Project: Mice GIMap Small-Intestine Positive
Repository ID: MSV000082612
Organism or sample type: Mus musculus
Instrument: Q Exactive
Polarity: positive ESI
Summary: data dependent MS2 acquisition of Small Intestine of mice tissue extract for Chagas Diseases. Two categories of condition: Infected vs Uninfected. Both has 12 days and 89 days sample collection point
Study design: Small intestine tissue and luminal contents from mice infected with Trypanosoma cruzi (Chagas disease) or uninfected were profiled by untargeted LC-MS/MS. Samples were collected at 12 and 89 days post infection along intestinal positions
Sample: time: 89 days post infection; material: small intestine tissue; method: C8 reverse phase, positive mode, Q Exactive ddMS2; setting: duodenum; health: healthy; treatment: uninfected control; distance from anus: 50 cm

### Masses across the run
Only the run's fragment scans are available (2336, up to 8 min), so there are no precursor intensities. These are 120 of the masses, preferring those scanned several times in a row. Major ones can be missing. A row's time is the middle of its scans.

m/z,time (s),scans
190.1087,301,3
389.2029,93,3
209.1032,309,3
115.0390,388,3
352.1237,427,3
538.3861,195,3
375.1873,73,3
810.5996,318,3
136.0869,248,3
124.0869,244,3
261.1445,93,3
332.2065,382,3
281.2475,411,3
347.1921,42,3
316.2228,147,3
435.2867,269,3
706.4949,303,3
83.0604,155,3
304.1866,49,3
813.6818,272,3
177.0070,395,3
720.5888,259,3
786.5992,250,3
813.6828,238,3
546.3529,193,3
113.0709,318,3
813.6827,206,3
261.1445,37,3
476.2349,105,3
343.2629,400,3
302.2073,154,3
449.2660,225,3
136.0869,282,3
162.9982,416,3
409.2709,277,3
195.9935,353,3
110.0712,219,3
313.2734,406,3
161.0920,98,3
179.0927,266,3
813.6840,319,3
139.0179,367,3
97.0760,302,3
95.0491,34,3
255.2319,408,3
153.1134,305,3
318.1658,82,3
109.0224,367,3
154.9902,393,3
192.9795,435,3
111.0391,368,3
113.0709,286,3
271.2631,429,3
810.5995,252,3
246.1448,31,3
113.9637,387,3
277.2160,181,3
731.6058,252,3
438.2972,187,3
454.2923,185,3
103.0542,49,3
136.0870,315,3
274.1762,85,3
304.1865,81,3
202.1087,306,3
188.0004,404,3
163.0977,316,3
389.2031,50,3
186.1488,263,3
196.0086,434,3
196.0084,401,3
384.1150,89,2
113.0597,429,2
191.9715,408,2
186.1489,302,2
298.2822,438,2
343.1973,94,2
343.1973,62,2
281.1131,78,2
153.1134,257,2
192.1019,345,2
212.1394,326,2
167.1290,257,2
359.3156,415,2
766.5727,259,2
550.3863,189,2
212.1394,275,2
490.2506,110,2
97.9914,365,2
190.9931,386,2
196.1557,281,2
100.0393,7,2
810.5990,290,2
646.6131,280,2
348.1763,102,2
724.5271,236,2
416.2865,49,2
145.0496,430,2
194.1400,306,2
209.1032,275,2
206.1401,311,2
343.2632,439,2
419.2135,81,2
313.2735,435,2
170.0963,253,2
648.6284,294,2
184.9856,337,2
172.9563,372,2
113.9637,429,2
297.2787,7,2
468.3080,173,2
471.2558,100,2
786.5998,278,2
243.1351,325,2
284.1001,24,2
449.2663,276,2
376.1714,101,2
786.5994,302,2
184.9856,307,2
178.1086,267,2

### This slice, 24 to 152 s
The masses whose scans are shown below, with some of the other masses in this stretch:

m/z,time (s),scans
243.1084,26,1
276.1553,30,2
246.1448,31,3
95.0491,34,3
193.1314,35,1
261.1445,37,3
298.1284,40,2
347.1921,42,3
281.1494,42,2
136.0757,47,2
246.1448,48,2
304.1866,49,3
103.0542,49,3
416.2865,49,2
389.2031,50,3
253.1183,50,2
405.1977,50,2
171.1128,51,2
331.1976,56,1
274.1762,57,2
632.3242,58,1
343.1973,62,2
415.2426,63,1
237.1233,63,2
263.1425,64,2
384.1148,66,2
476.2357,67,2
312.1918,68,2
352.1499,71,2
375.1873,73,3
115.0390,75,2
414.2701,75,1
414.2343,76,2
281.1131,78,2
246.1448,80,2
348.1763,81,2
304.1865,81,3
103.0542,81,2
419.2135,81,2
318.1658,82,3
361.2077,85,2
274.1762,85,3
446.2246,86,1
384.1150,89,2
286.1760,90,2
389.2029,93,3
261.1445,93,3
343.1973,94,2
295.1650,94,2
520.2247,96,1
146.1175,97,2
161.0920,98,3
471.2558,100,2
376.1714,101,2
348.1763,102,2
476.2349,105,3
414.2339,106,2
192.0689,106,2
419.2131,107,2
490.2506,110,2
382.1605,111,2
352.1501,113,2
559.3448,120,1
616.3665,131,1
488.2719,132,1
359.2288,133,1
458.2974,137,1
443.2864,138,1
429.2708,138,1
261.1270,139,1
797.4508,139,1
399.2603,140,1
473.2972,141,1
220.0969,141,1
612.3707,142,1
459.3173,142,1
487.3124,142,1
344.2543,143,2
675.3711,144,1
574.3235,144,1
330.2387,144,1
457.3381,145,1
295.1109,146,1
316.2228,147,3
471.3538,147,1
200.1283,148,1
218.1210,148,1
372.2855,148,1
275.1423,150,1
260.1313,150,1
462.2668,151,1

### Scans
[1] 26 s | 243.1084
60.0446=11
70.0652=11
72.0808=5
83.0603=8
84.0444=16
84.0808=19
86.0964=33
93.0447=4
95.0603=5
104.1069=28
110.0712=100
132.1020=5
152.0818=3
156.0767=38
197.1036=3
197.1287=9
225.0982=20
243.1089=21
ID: Tentative: Ser-His (C9H14N4O4, [M+H]+), C(N)(CO)C(=O)NC(Cc1cnc[nH]1)C(=O)O, or a close isomer. Class: Carboxylic acids and derivatives.
Assigned peaks:
- 60.0446 = C2H6NO+ loss of C7H9N3O3
- 83.0603 = C4H7N2+ loss of C5H8N2O4
- 93.0447 = C5H5N2+ loss of C4H10N2O4
- 95.0603 = C5H7N2+ loss of C4H8N2O4
- 110.0712 = C5H8N3+ loss of C4H7NO4
- 152.0818 = C7H10N3O+ loss of C2H5NO3
- 156.0767 = C6H10N3O2+ loss of C3H5NO2
- 197.1036 = C8H13N4O2+ loss of CH2O2
- 225.0982 = C9H13N4O3+ loss of H2O
- 243.1089 = precursor

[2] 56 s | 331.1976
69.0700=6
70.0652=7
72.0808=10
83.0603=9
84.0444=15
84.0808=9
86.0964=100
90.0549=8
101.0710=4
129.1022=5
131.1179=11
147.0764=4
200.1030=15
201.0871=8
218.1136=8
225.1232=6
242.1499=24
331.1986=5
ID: Tentatively Ile-Ala-Gln, CCC(C)C(N)C(=O)NC(C)C(=O)NC(CCC(N)=O)C(=O)O or a related isomer (C14H26N4O5, [M+H]+). (p = 0.51). Class: Polypeptides.
Assigned peaks:
- 69.0700 = C5H9+
- 70.0652 = C4H8N+
- 72.0808 = C4H10N+
- 83.0603 = C4H7N2+
- 84.0444 = C4H6NO+
- 84.0808 = C5H10N+
- 86.0964 = C5H12N+
- 90.0549 = C3H8NO2+
- 129.1022 = C6H13N2O+
- 131.1179 = C6H15N2O+
- 147.0764 = C5H11N2O3+ loss of C9H16N2O2
- 200.1030 = C8H14N3O3+ loss of C6H13NO2
- 201.0871 = C8H13N2O4+ loss of C6H14N2O
- 218.1136 = C8H16N3O4+ loss of C6H11NO
- 225.1232 = C11H17N2O3+ loss of C3H10N2O2
- 242.1499 = C11H20N3O3+ loss of C3H7NO2
- 331.1986 = precursor
Structure candidates for C14H26N4O5 [M+H]+, most likely first:
- Ile-Ala-Gln, CCC(C)C(N)C(=O)NC(C)C(=O)NC(CCC(N)=O)C(=O)O 0.38
- other 0.62

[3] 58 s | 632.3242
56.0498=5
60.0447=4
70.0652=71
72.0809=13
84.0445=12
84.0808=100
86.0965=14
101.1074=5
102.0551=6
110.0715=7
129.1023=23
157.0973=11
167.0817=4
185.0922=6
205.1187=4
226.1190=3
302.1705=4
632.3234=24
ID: Tentative composition C30H46N7O6S+. The call may need more than this one scan. (p = 0.62).
Assigned peaks:
- 56.0498 = C3H6N+
- 70.0652 = C4H8N+
- 72.0809 = C4H10N+
- 84.0445 = C4H6NO+
- 84.0808 = C5H10N+
- 86.0965 = C5H12N+
- 101.1074 = C5H13N2+
- 102.0551 = C4H8NO2+
- 110.0715 = C5H8N3+
- 129.1023 = C6H13N2O+
- 157.0973 = C7H13N2O2+
- 185.0922 = C8H13N2O3+
- 302.1705 = C13H24N3O5+
- 632.3234 = precursor
Structure candidates for C30H45N7O6S [M+H]+, most likely first:
- CSCCC(NC(=O)C(C)N)C(=O)NC(CCCCN)C(=O)N1CCCC1C(=O)NC(Cc1c[nH]c2ccccc12)C(=O)O 0.27
- other 0.73

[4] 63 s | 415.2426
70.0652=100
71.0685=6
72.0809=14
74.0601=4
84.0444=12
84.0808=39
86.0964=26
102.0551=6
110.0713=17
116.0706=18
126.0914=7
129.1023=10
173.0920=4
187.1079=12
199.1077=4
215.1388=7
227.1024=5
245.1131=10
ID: By mass alone: 129.1023 C6H13N2O+, 126.0914 C7H12NO+, 116.0706 C5H10NO2+, 110.0713 C5H8N3+, 102.0551 C4H8NO2+, 86.0964 C5H12N+, 84.0808 C5H10N+, 84.0444 C4H6NO+, 72.0809 C4H10N+, 70.0652 C4H8N+. Tentative formulas, best first: C19H32N6NaO3+ 0.41; C20H35N2O7+ 0.10.

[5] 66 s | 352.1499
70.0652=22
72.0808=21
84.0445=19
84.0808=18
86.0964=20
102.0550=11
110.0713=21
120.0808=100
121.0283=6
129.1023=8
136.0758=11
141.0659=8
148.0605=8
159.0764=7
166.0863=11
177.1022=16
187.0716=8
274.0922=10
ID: Likely formula C16H21N3O6 ([M+H]+, ion C16H22N3O6+). (p = 0.98).
Assigned peaks:
- 70.0652 = C4H8N+
- 72.0808 = C4H10N+
- 84.0445 = C4H6NO+
- 84.0808 = C5H10N+
- 86.0964 = C5H12N+
- 102.0550 = C4H8NO2+
- 110.0713 = C5H8N3+
- 120.0808 = C8H10N+
- 121.0283 = C7H5O2+
- 129.1023 = C6H13N2O+
- 136.0758 = C8H10NO+
- 141.0659 = C6H9N2O2+
- 148.0605 = C5H10NO4+
- 159.0764 = C6H11N2O3+ loss of C10H11NO3
- 166.0863 = C9H12NO2+ loss of C7H10N2O4
- 177.1022 = C10H13N2O+ loss of C6H9NO5
- 187.0716 = C7H11N2O4+ loss of C9H11NO2
Structure candidates for C16H21N3O6 [M+H]+, most likely first:
- Gly-Phe-Glu, NCC(=O)NC(Cc1ccccc1)C(=O)NC(CCC(=O)O)C(=O)O 0.07
- Phe-Glu-Gly, NC(Cc1ccccc1)C(=O)NC(CCC(=O)O)C(=O)NCC(=O)O 0.04
- other 0.89

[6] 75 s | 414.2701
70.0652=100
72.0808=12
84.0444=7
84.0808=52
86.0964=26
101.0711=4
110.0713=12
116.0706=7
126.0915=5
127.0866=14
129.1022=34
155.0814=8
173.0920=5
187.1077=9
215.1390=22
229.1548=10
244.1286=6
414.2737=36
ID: Likely formula C19H35N5O5 ([M+H]+, ion C19H36N5O5+). (p = 0.87).
Assigned peaks:
- 70.0652 = C4H8N+
- 72.0808 = C4H10N+
- 84.0444 = C4H6NO+
- 84.0808 = C5H10N+
- 86.0964 = C5H12N+
- 101.0711 = C4H9N2O+
- 110.0713 = C5H8N3+
- 116.0706 = C5H10NO2+
- 126.0915 = C7H12NO+
- 127.0866 = C6H11N2O+
- 129.1022 = C6H13N2O+
- 155.0814 = C7H11N2O2+
- 173.0920 = C7H13N2O3+
- 187.1077 = C8H15N2O3+
- 215.1390 = C10H19N2O3+ loss of C9H17N3O2
- 229.1548 = C11H21N2O3+ loss of C8H15N3O2
- 244.1286 = C10H18N3O4+ loss of C9H18N2O
- 414.2737 = precursor

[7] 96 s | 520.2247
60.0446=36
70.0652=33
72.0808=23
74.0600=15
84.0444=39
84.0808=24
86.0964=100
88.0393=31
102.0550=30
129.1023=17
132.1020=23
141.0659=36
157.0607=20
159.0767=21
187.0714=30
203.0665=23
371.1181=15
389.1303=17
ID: Tentative formulas, best first: C20H34N5O11+ 0.57. The first would be C20H33N5O11 as [M+H]+. If C20H34N5O11+: assigned ions: 389.1303 C14H21N4O9+, 203.0665 C7H11N2O5+, 187.0714 C7H11N2O4+, 159.0767 C6H11N2O3+, 157.0607 C6H9N2O3+, 141.0659 C6H9N2O2+, 132.1020 C6H14NO2+, 129.1023 C6H13N2O+, 102.0550 C4H8NO2+, 88.0393 C3H6NO2+, 86.0964 C5H12N+, 84.0808 C5H10N+, 84.0444 C4H6NO+, 74.0600 C3H8NO+, 72.0808 C4H10N+, 70.0652 C4H8N+, 60.0446 C2H6NO+.

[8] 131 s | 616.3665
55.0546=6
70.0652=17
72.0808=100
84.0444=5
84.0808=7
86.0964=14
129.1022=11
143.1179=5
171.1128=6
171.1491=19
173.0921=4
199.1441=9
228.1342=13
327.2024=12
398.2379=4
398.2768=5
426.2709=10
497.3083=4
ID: Likely formula C27H49N7O9 ([M+H]+, ion C27H50N7O9+). (p = 0.97).
Assigned peaks:
- 55.0546 = C4H7+
- 70.0652 = C4H8N+
- 72.0808 = C4H10N+
- 84.0444 = C4H6NO+
- 84.0808 = C5H10N+
- 86.0964 = C5H12N+
- 129.1022 = C6H13N2O+
- 143.1179 = C7H15N2O+
- 171.1128 = C8H15N2O2+
- 171.1491 = C9H19N2O+
- 173.0921 = C7H13N2O3+
- 199.1441 = C10H19N2O2+
- 228.1342 = C10H18N3O3+
- 398.2379 = C17H36NO9+
- 398.2768 = C19H36N5O4+
- 497.3083 = C23H41N6O6+ loss of C4H9NO3
Structure candidates for C27H49N7O9 [M+H]+, most likely first:
- CC(NC(=O)C(NC(=O)CNC(=O)C(C)NC(=O)C(NC(=O)C(N)C(C)C)C(C)C)C(C)C)C(=O)NC(C(=O)O)C(C)O (in silico) 0.11
- other 0.89

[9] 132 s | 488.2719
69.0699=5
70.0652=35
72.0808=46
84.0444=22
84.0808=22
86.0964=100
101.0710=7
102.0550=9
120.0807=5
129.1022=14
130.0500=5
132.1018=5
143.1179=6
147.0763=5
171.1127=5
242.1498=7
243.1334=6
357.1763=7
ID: Likely formula C21H37N5O8 ([M+H]+, ion C21H38N5O8+). (p = 0.95).
Assigned peaks:
- 69.0699 = C5H9+
- 70.0652 = C4H8N+
- 72.0808 = C4H10N+
- 84.0444 = C4H6NO+
- 84.0808 = C5H10N+
- 86.0964 = C5H12N+
- 101.0710 = C4H9N2O+
- 102.0550 = C4H8NO2+
- 120.0807 = C8H10N+
- 129.1022 = C6H13N2O+
- 130.0500 = C5H8NO3+
- 132.1018 = C6H14NO2+
- 143.1179 = C7H15N2O+
- 147.0763 = C5H11N2O3+
- 171.1127 = C8H15N2O2+
- 242.1498 = C11H20N3O3+
- 243.1334 = C11H19N2O4+
- 357.1763 = C15H25N4O6+ loss of C6H13NO2

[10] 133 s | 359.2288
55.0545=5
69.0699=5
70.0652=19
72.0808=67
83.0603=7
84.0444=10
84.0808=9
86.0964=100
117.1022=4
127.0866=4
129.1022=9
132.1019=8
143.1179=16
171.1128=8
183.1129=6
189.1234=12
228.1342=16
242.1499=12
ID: Likely formula C16H30N4O5 ([M+H]+, ion C16H31N4O5+). (p = 0.99).
Assigned peaks:
- 55.0545 = C4H7+
- 69.0699 = C5H9+
- 70.0652 = C4H8N+
- 72.0808 = C4H10N+
- 83.0603 = C4H7N2+
- 84.0444 = C4H6NO+
- 84.0808 = C5H10N+
- 86.0964 = C5H12N+
- 117.1022 = C5H13N2O+
- 127.0866 = C6H11N2O+
- 129.1022 = C6H13N2O+
- 132.1019 = C6H14NO2+
- 143.1179 = C7H15N2O+
- 171.1128 = C8H15N2O2+ loss of C8H16N2O3
- 183.1129 = C9H15N2O2+ loss of C7H16N2O3
- 189.1234 = C8H17N2O3+ loss of C8H14N2O2
- 228.1342 = C10H18N3O3+ loss of C6H13NO2
- 242.1499 = C11H20N3O3+ loss of C5H11NO2

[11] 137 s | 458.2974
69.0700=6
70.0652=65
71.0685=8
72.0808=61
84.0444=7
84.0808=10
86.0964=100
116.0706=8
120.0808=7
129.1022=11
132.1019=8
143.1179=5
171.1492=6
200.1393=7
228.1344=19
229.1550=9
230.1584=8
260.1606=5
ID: Likely formula C21H39N5O6 ([M+H]+, ion C21H40N5O6+). (p = 0.85).
Assigned peaks:
- 69.0700 = C5H9+
- 70.0652 = C4H8N+
- 72.0808 = C4H10N+
- 84.0444 = C4H6NO+
- 84.0808 = C5H10N+
- 86.0964 = C5H12N+
- 116.0706 = C5H10NO2+
- 120.0808 = C8H10N+
- 129.1022 = C6H13N2O+
- 132.1019 = C6H14NO2+
- 143.1179 = C7H15N2O+
- 171.1492 = C9H19N2O+
- 200.1393 = C9H18N3O2+
- 228.1344 = C10H18N3O3+
- 229.1550 = C11H21N2O3+
- 260.1606 = C11H22N3O4+ loss of C10H18N2O2

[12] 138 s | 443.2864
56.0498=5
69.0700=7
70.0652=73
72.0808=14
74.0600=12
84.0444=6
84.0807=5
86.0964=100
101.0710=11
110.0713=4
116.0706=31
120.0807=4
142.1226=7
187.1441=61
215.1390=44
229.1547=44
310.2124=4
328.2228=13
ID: Likely formula C21H38N4O6 ([M+H]+, ion C21H39N4O6+). (p = 0.99).
Assigned peaks:
- 56.0498 = C3H6N+
- 69.0700 = C5H9+
- 70.0652 = C4H8N+
- 72.0808 = C4H10N+
- 74.0600 = C3H8NO+
- 84.0444 = C4H6NO+
- 84.0807 = C5H10N+
- 86.0964 = C5H12N+
- 101.0710 = C4H9N2O+
- 110.0713 = C5H8N3+
- 116.0706 = C5H10NO2+
- 120.0807 = C8H10N+
- 142.1226 = C8H16NO+
- 187.1441 = C9H19N2O2+
- 215.1390 = C10H19N2O3+
- 229.1547 = C11H21N2O3+
- 310.2124 = C16H28N3O3+ loss of C5H11NO3
- 328.2228 = C16H30N3O4+ loss of C5H9NO2
Structure candidates for C21H38N4O6 [M+H]+, most likely first:
- CCC(C)C(NC(=O)C(N)C(C)O)C(=O)NC(C(=O)N1CCCC1C(=O)O)C(C)CC (in silico) 0.07
- CCC(C)C(NC(=O)C(N)C(C)O)C(=O)NC(CC(C)C)C(=O)N1CCCC1C(=O)O (in silico) 0.04
- other 0.89

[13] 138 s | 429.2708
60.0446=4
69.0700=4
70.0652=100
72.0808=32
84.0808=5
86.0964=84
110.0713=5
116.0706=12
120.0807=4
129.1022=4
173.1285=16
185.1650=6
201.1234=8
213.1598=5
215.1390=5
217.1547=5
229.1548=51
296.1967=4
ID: Likely formula C20H36N4O6 ([M+H]+, ion C20H37N4O6+). (p = 0.97).
Assigned peaks:
- 70.0652 = C4H8N+
- 72.0808 = C4H10N+
- 84.0808 = C5H10N+
- 86.0964 = C5H12N+
- 110.0713 = C5H8N3+
- 116.0706 = C5H10NO2+
- 173.1285 = C8H17N2O2+
- 185.1650 = C10H21N2O+
- 201.1234 = C9H17N2O3+
- 213.1598 = C11H21N2O2+
- 215.1390 = C10H19N2O3+
- 217.1547 = C10H21N2O3+
- 229.1548 = C11H21N2O3+
- 296.1967 = C15H26N3O3+ loss of C5H11NO3
Structure candidates for C20H36N4O6 [M+H]+, most likely first:
- CCC(C)C(NC(=O)C1CCCN1C(=O)C(NC(=O)C(N)C(C)O)C(C)C)C(=O)O (in silico) 0.09
- CC(C)CC(NC(=O)C1CCCN1C(=O)C(NC(=O)C(N)C(C)O)C(C)C)C(=O)O (in silico) 0.03
- other 0.88

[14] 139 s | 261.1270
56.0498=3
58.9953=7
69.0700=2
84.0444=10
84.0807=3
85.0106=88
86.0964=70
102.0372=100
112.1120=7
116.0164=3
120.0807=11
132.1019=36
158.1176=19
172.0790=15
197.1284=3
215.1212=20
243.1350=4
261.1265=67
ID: Likely formula C11H20N2O3S ([M+H]+, ion C11H21N2O3S+). (p = 0.98). Class: Carboxylic acids and derivatives.
Assigned peaks:
- 58.9953 = C2H3S+
- 84.0444 = C4H6NO+ loss of C7H15NO2S
- 85.0106 = C4H5S+ loss of C7H16N2O3
- 86.0964 = C5H12N+ loss of C6H9NO3S
- 102.0372 = C4H8NS+ loss of C7H13NO3
- 112.1120 = C7H14N+ loss of C4H7NO3S
- 120.0807 = C8H10N+
- 132.1019 = C6H14NO2+ loss of C5H7NOS
- 158.1176 = C8H16NO2+ loss of C3H5NOS
- 172.0790 = C8H14NOS+ loss of C3H7NO2
- 215.1212 = C10H19N2OS+ loss of CH2O2
- 261.1265 = precursor

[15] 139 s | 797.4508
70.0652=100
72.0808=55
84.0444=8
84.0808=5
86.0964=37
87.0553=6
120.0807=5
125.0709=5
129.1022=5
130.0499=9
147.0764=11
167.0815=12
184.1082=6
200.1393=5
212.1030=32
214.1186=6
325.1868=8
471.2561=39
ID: Likely formula C35H60N10O11 ([M+H]+, ion C35H61N10O11+). (p = 0.76). Class: Polypeptides.
Assigned peaks:
- 70.0652 = C4H8N+
- 72.0808 = C4H10N+
- 84.0444 = C4H6NO+
- 84.0808 = C5H10N+
- 86.0964 = C5H12N+
- 87.0553 = C3H7N2O+
- 120.0807 = C8H10N+
- 125.0709 = C6H9N2O+
- 129.1022 = C6H13N2O+
- 130.0499 = C5H8NO3+
- 147.0764 = C5H11N2O3+
- 167.0815 = C8H11N2O2+
- 184.1082 = C8H14N3O2+
- 200.1393 = C9H18N3O2+
- 212.1030 = C9H14N3O3+
- 214.1186 = C9H16N3O3+

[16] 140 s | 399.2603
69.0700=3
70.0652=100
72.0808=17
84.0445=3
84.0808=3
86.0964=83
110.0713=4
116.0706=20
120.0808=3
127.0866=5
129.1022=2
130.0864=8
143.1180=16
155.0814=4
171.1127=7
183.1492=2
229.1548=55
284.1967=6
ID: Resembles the [M+H]+ spectrum of diprotin A (CCC(C)C(N)C(=O)N1CCCC1C(=O)NC(C(=O)O)C(C)CC, m/z 342.2387); the precursor differs by +C2H3NO. So [M+H]+ of C19H34N4O5. The formula is firmer than the structure.
Assigned peaks:
- 69.0700 = C5H9+
- 70.0652 = C4H8N+
- 86.0964 = C5H12N+
- 116.0706 = C5H10NO2+
- 127.0866 = C6H11N2O+
- 143.1180 = C7H15N2O+
- 155.0814 = C7H11N2O2+
- 183.1492 = C10H19N2O+
- 229.1548 = C11H21N2O3+ loss of C8H14N2O2

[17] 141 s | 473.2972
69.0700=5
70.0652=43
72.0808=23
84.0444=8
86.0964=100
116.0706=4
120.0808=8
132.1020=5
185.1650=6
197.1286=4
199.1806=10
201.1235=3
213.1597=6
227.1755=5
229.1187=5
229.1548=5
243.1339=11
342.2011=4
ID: Likely formula C22H40N4O7 ([M+H]+, ion C22H41N4O7+). (p = 0.97).
Assigned peaks:
- 69.0700 = C5H9+
- 70.0652 = C4H8N+
- 72.0808 = C4H10N+
- 84.0444 = C4H6NO+
- 86.0964 = C5H12N+
- 116.0706 = C5H10NO2+
- 120.0808 = C8H10N+
- 132.1020 = C6H14NO2+
- 185.1650 = C10H21N2O+
- 199.1806 = C11H23N2O+
- 213.1597 = C11H21N2O2+
- 227.1755 = C12H23N2O2+
- 229.1187 = C10H17N2O4+
- 229.1548 = C11H21N2O3+
- 243.1339 = C11H19N2O4+
- 342.2011 = C16H28N3O5+ loss of C6H13NO2

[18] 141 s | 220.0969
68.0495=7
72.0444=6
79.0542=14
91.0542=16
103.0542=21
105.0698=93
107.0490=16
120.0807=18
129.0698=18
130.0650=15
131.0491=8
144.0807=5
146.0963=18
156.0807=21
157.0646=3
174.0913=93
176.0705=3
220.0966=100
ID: Composition C12H14NO3+; not identified further. (p = 0.99). Class: Carboxylic acids and derivatives.
Assigned peaks:
- 68.0495 = C4H6N+ loss of C8H8O3
- 72.0444 = C3H6NO+ loss of C9H8O2
- 79.0542 = C6H7+ loss of C6H7NO3
- 91.0542 = C7H7+ loss of C5H7NO3
- 103.0542 = C8H7+ loss of C4H7NO3
- 105.0698 = C8H9+ loss of C4H5NO3
- 107.0490 = C7H7O+ loss of C5H7NO2
- 120.0807 = C8H10N+ loss of C4H4O3
- 129.0698 = C10H9+ loss of C2H5NO3
- 130.0650 = C9H8N+ loss of C3H6O3
- 131.0491 = C9H7O+ loss of C3H7NO2
- 144.0807 = C10H10N+ loss of C2H4O3
- 146.0963 = C10H12N+ loss of C2H2O3
- 156.0807 = C11H10N+ loss of CH2O2 + H2O
- 174.0913 = C11H12NO+ loss of CH2O2
- 220.0966 = precursor

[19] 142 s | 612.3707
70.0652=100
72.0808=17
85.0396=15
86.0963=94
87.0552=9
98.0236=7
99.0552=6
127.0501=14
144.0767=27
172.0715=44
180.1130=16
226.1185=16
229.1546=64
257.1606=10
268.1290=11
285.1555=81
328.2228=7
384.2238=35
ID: Likely formula C28H49N7O8 ([M+H]+, ion C28H50N7O8+). (p = 0.99).
Assigned peaks:
- 70.0652 = C4H8N+
- 72.0808 = C4H10N+
- 85.0396 = C3H5N2O+
- 86.0963 = C5H12N+
- 87.0552 = C3H7N2O+
- 98.0236 = C4H4NO2+
- 99.0552 = C4H7N2O+
- 127.0501 = C5H7N2O2+
- 144.0767 = C5H10N3O2+
- 172.0715 = C6H10N3O3+
- 180.1130 = C9H14N3O+
- 226.1185 = C10H16N3O3+
- 229.1546 = C11H21N2O3+
- 257.1606 = C11H21N4O3+
- 268.1290 = C12H18N3O4+
- 328.2228 = C16H30N3O4+
- 384.2238 = C17H30N5O5+

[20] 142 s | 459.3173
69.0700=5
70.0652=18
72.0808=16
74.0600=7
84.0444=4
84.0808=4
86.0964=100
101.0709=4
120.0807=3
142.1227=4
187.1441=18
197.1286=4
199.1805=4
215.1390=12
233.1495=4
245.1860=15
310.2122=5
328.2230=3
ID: Likely formula C22H42N4O6 ([M+H]+, ion C22H43N4O6+). (p = 0.94). Class: Polypeptides.
Assigned peaks:
- 69.0700 = C5H9+
- 70.0652 = C4H8N+
- 72.0808 = C4H10N+
- 74.0600 = C3H8NO+
- 84.0444 = C4H6NO+
- 86.0964 = C5H12N+
- 187.1441 = C9H19N2O2+
- 197.1286 = C10H17N2O2+
- 199.1805 = C11H23N2O+
- 215.1390 = C10H19N2O3+
- 245.1860 = C12H25N2O3+
- 310.2122 = C16H28N3O3+ loss of C6H15NO3

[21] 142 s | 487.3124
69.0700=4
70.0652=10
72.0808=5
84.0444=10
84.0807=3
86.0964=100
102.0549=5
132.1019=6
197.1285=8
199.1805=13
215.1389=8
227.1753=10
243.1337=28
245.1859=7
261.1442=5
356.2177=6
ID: Likely formula C23H42N4O7 ([M+H]+, ion C23H43N4O7+). (p = 0.95).
Assigned peaks:
- 70.0652 = C4H8N+
- 72.0808 = C4H10N+
- 84.0444 = C4H6NO+
- 86.0964 = C5H12N+
- 102.0549 = C4H8NO2+
- 132.1019 = C6H14NO2+
- 197.1285 = C10H17N2O2+
- 199.1805 = C11H23N2O+
- 215.1389 = C10H19N2O3+
- 227.1753 = C12H23N2O2+
- 243.1337 = C11H19N2O4+
- 245.1859 = C12H25N2O3+
- 261.1442 = C11H21N2O5+
- 356.2177 = C17H30N3O5+ loss of C6H13NO2

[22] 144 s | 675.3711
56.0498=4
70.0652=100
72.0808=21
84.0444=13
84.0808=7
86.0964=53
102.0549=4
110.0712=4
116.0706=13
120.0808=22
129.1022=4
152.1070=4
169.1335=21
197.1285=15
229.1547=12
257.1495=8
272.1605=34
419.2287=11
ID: By mass alone: 169.1335 C9H17N2O+, 120.0808 C8H10N+, 116.0706 C5H10NO2+, 86.0964 C5H12N+, 84.0808 C5H10N+, 84.0444 C4H6NO+, 72.0808 C4H10N+, 70.0652 C4H8N+.

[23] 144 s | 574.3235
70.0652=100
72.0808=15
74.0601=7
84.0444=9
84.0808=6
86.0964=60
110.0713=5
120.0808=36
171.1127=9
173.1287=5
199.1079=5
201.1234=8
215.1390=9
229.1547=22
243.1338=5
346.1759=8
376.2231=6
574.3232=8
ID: Likely formula C29H43N5O7 ([M+H]+, ion C29H44N5O7+). (p = 0.99). Class: Polypeptides.
Assigned peaks:
- 70.0652 = C4H8N+
- 72.0808 = C4H10N+
- 74.0601 = C3H8NO+
- 84.0444 = C4H6NO+
- 84.0808 = C5H10N+
- 86.0964 = C5H12N+
- 110.0713 = C5H8N3+
- 120.0808 = C8H10N+
- 171.1127 = C8H15N2O2+
- 173.1287 = C8H17N2O2+
- 199.1079 = C9H15N2O3+
- 201.1234 = C9H17N2O3+
- 215.1390 = C10H19N2O3+
- 229.1547 = C11H21N2O3+
- 243.1338 = C11H19N2O4+
- 346.1759 = C18H24N3O4+
- 376.2231 = C20H30N3O4+ loss of C9H14N2O3
- 574.3232 = precursor

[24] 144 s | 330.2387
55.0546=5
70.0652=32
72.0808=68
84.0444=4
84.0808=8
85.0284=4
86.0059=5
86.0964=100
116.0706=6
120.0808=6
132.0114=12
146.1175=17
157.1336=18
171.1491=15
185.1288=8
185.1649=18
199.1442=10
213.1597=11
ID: Likely formula C16H31N3O4 ([M+H]+, ion C16H32N3O4+). (p = 0.98).
Assigned peaks:
- 55.0546 = C4H7+
- 70.0652 = C4H8N+
- 72.0808 = C4H10N+
- 84.0444 = C4H6NO+
- 84.0808 = C5H10N+
- 85.0284 = C4H5O2+
- 86.0964 = C5H12N+
- 116.0706 = C5H10NO2+
- 120.0808 = C8H10N+
- 146.1175 = C7H16NO2+ loss of C9H16N2O2
- 157.1336 = C8H17N2O+ loss of C8H15NO3
- 171.1491 = C9H19N2O+ loss of C7H13NO3
- 185.1288 = C9H17N2O2+ loss of C7H15NO2
- 185.1649 = C10H21N2O+ loss of C6H11NO3
- 199.1442 = C10H19N2O2+ loss of C6H13NO2
- 213.1597 = C11H21N2O2+ loss of C5H11NO2

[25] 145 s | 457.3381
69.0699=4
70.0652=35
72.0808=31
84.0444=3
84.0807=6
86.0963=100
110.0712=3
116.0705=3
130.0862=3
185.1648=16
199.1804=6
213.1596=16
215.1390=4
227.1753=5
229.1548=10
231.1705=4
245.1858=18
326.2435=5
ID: Likely formula C23H44N4O5 ([M+H]+, ion C23H45N4O5+). (p = 0.97).
Assigned peaks:
- 70.0652 = C4H8N+
- 72.0808 = C4H10N+
- 84.0807 = C5H10N+
- 86.0963 = C5H12N+
- 185.1648 = C10H21N2O+
- 199.1804 = C11H23N2O+
- 213.1596 = C11H21N2O2+
- 227.1753 = C12H23N2O2+
- 229.1548 = C11H21N2O3+
- 231.1705 = C11H23N2O3+
- 245.1858 = C12H25N2O3+
- 326.2435 = C17H32N3O3+ loss of C6H13NO2

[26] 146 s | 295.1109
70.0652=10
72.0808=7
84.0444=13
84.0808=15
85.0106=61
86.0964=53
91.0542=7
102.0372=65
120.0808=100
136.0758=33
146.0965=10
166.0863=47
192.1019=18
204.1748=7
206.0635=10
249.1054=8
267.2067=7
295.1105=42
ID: Likely formula C14H18N2O3S ([M+H]+, ion C14H19N2O3S+). (p = 0.97). Class: Carboxylic acids and derivatives.
Assigned peaks:
- 70.0652 = C4H8N+
- 72.0808 = C4H10N+
- 84.0444 = C4H6NO+
- 84.0808 = C5H10N+
- 85.0106 = C4H5S+
- 86.0964 = C5H12N+
- 91.0542 = C7H7+
- 102.0372 = C4H8NS+ loss of C10H11NO3
- 120.0808 = C8H10N+ loss of C6H9NO3S
- 136.0758 = C8H10NO+ loss of C6H9NO2S
- 146.0965 = C10H12N+ loss of C4H7NO3S
- 166.0863 = C9H12NO2+ loss of C5H7NOS
- 192.1019 = C11H14NO2+ loss of C3H5NOS
- 206.0635 = C11H12NOS+ loss of C3H7NO2
- 249.1054 = C13H17N2OS+ loss of CH2O2
- 295.1105 = precursor

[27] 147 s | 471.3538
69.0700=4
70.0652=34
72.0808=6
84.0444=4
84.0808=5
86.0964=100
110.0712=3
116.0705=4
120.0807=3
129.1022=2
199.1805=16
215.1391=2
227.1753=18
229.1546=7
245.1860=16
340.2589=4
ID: Likely formula C24H46N4O5 ([M+H]+, ion C24H47N4O5+). (p = 0.99).
Assigned peaks:
- 70.0652 = C4H8N+
- 72.0808 = C4H10N+
- 84.0808 = C5H10N+
- 86.0964 = C5H12N+
- 199.1805 = C11H23N2O+
- 227.1753 = C12H23N2O2+
- 229.1546 = C11H21N2O3+
- 245.1860 = C12H25N2O3+

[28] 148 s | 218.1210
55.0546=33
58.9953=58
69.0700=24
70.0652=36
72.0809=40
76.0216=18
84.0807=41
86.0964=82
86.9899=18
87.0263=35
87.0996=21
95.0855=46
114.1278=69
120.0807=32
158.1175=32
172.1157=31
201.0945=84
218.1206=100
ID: [M+H]+ of C10H19NO2S; best candidate, uncertain: 2-hexyl-1,3-thiazolidine-4-carboxylic acid, CCCCCCC1NC(C(=O)O)CS1. (p = 0.50). Class: Carboxylic acids and derivatives. This scan alone may not settle the call.
Assigned peaks:
- 55.0546 = C4H7+ loss of C6H13NO2S
- 58.9953 = C2H3S+ loss of C8H17NO2
- 69.0700 = C5H9+ loss of C5H11NO2S
- 70.0652 = C4H8N+ loss of C6H12O2S
- 72.0809 = C4H10N+ loss of C6H10O2S
- 76.0216 = C2H6NS+ loss of C8H14O2
- 84.0807 = C5H10N+ loss of C5H10O2S
- 86.0964 = C5H12N+ loss of C5H8O2S
- 86.9899 = C3H3OS+ loss of C7H17NO
- 87.0263 = C4H7S+ loss of C6H13NO2
- 95.0855 = C7H11+ loss of C3H9NO2S
- 114.1278 = C7H16N+ loss of C3H4O2S
- 120.0807 = C8H10N+
- 158.1175 = C8H16NO2+ loss of C2H4S
- 172.1157 = C9H18NS+ loss of CH2O2
- 201.0945 = C10H17O2S+ loss of NH3
- 218.1206 = precursor
Structure candidates for C10H19NO2S [M+H]+, most likely first:
- 2-hexyl-1,3-thiazolidine-4-carboxylic acid, CCCCCCC1NC(C(=O)O)CS1 0.50
- other 0.50

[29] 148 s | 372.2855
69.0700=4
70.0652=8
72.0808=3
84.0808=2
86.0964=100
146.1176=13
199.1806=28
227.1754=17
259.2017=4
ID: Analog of isoleucylisoleucyllysine (CCC(C)C(N)C(=O)NC(C(=O)NC(CCCCN)C(=O)O)C(C)CC); mass difference -0.9952, +CH -N. Formula C19H37N3O4, [M+H]+. The scaffold is a hypothesis.
Assigned peaks:
- 69.0700 = C5H9+
- 70.0652 = C4H8N+
- 72.0808 = C4H10N+
- 84.0808 = C5H10N+
- 86.0964 = C5H12N+
- 146.1176 = C7H16NO2+
- 199.1806 = C11H23N2O+ loss of C8H15NO3
- 227.1754 = C12H23N2O2+ loss of C7H15NO2
- 259.2017 = C13H27N2O3+ loss of C6H11NO

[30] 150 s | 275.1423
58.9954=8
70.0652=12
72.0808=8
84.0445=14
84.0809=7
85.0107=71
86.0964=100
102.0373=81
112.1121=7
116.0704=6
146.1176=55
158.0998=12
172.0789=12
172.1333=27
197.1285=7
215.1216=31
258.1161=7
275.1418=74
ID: Likely formula C12H22N2O3S ([M+H]+, ion C12H23N2O3S+). (p = 0.71). Class: Carboxylic acids and derivatives.
Assigned peaks:
- 58.9954 = C2H3S+
- 70.0652 = C4H8N+
- 72.0808 = C4H10N+
- 84.0445 = C4H6NO+ loss of C8H17NO2S
- 84.0809 = C5H10N+ loss of C7H13NO3S
- 85.0107 = C4H5S+ loss of C8H18N2O3
- 86.0964 = C5H12N+ loss of C7H11NO3S
- 102.0373 = C4H8NS+ loss of C8H15NO3
- 112.1121 = C7H14N+ loss of C5H9NO3S
- 116.0704 = C5H10NO2+ loss of C7H13NOS
- 146.1176 = C7H16NO2+ loss of C5H7NOS
- 158.0998 = C8H16NS+ loss of C4H7NO3
- 172.0789 = C8H14NOS+ loss of C4H9NO2
- 172.1333 = C9H18NO2+ loss of C3H5NOS
- 197.1285 = C10H17N2O2+ loss of C2H6OS
- 215.1216 = C10H19N2OS+ loss of C2H4O2
- 258.1161 = C12H20NO3S+ loss of NH3
- 275.1418 = precursor

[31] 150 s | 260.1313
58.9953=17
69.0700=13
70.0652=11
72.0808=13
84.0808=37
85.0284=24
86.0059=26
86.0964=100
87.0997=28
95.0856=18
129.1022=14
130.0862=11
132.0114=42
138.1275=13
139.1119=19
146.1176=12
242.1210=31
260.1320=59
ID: Tentative composition C12H22NO3S+. (p = 0.53).
Assigned peaks:
- 58.9953 = C2H3S+
- 69.0700 = C5H9+ loss of C7H13NO3S
- 70.0652 = C4H8N+ loss of C8H14O3S
- 72.0808 = C4H10N+ loss of C8H12O3S
- 84.0808 = C5H10N+ loss of C7H12O3S
- 85.0284 = C4H5O2+ loss of C8H17NOS
- 86.0059 = C3H4NS+ loss of C9H18O3
- 86.0964 = C5H12N+ loss of C7H10O3S
- 95.0856 = C7H11+ loss of C5H11NO3S
- 130.0862 = C6H12NO2+ loss of C6H10OS
- 132.0114 = C4H6NO2S+ loss of C8H16O
- 138.1275 = C9H16N+ loss of C3H6O3S
- 139.1119 = C9H15O+ loss of C3H7NO2S
- 146.1176 = C7H16NO2+ loss of C5H6OS
- 242.1210 = C12H20NO2S+ loss of H2O
- 260.1320 = precursor

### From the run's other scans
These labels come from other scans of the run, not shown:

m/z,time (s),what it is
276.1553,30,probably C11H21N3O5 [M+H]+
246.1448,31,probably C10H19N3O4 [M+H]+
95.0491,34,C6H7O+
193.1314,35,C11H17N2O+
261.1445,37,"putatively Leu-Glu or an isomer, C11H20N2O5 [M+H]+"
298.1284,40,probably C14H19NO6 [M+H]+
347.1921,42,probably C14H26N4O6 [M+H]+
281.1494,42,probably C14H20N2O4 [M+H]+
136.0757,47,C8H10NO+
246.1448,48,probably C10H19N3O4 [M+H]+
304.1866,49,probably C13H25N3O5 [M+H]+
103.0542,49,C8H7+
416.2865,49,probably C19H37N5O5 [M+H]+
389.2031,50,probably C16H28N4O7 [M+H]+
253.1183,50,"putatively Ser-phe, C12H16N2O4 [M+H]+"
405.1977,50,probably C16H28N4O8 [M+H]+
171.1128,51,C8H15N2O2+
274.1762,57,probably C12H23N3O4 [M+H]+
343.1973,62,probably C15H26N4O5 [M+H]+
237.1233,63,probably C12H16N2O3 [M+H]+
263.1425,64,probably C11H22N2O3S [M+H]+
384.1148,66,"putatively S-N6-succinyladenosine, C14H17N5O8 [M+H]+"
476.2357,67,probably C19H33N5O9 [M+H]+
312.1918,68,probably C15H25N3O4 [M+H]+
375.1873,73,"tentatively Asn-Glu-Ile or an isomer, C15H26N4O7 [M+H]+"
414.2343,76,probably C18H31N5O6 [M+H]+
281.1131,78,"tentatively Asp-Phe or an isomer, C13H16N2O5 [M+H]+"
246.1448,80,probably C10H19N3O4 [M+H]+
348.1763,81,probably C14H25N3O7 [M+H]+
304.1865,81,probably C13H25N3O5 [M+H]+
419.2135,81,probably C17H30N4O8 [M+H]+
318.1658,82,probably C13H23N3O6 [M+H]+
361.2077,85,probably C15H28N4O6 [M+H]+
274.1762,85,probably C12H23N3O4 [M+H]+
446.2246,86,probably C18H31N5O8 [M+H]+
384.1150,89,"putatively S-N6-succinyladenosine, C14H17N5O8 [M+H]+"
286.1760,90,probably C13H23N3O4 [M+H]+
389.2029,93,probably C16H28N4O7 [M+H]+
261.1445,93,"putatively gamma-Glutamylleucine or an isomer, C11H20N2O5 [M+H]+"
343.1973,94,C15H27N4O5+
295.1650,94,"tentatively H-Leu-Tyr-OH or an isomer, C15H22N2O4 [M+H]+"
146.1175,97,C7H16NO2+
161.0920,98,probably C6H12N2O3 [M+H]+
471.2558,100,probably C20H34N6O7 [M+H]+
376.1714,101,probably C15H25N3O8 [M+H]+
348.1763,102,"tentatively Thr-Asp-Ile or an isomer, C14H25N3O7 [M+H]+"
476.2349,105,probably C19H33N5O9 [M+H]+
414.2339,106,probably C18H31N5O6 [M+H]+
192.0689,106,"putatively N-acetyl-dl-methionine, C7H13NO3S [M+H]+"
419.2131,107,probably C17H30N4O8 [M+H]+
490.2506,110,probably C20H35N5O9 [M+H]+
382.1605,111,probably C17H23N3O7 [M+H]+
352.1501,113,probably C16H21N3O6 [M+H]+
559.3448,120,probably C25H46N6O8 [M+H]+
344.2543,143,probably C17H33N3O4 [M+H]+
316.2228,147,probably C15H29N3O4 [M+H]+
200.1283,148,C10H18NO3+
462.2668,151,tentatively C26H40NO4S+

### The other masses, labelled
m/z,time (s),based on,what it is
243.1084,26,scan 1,"tentatively Ser-His or an isomer, C9H14N4O4 [M+H]+"
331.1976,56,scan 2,"tentatively Ile-Ala-Gln or an isomer, C14H26N4O5 [M+H]+"
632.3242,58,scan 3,tentatively C30H46N7O6S+
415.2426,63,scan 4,not assigned
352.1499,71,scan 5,probably C16H21N3O6 [M+H]+
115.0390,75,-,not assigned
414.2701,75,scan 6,probably C19H35N5O5 [M+H]+
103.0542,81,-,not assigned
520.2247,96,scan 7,not assigned
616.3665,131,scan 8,probably C27H49N7O9 [M+H]+
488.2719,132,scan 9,probably C21H37N5O8 [M+H]+
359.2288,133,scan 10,probably C16H30N4O5 [M+H]+
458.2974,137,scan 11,probably C21H39N5O6 [M+H]+
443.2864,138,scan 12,probably C21H38N4O6 [M+H]+
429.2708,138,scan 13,probably C20H36N4O6 [M+H]+
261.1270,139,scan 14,probably C11H20N2O3S [M+H]+
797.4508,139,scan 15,probably C35H60N10O11 [M+H]+
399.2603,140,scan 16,probably C19H34N4O5 [M+H]+
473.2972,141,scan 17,probably C22H40N4O7 [M+H]+
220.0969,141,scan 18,C12H14NO3+
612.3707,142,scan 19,probably C28H49N7O8 [M+H]+
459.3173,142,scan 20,probably C22H42N4O6 [M+H]+
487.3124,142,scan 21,probably C23H42N4O7 [M+H]+
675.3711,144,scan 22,not assigned
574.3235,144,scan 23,probably C29H43N5O7 [M+H]+
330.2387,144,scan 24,probably C16H31N3O4 [M+H]+
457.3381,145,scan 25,probably C23H44N4O5 [M+H]+
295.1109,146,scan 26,probably C14H18N2O3S [M+H]+
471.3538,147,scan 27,probably C24H46N4O5 [M+H]+
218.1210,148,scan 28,"tentatively 2-hexyl-1,3-thiazolidine-4-carboxylic acid, C10H19NO2S [M+H]+"
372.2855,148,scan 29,probably C19H37N3O4 [M+H]+
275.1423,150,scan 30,probably C12H22N2O3S [M+H]+
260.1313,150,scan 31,tentatively C12H22NO3S+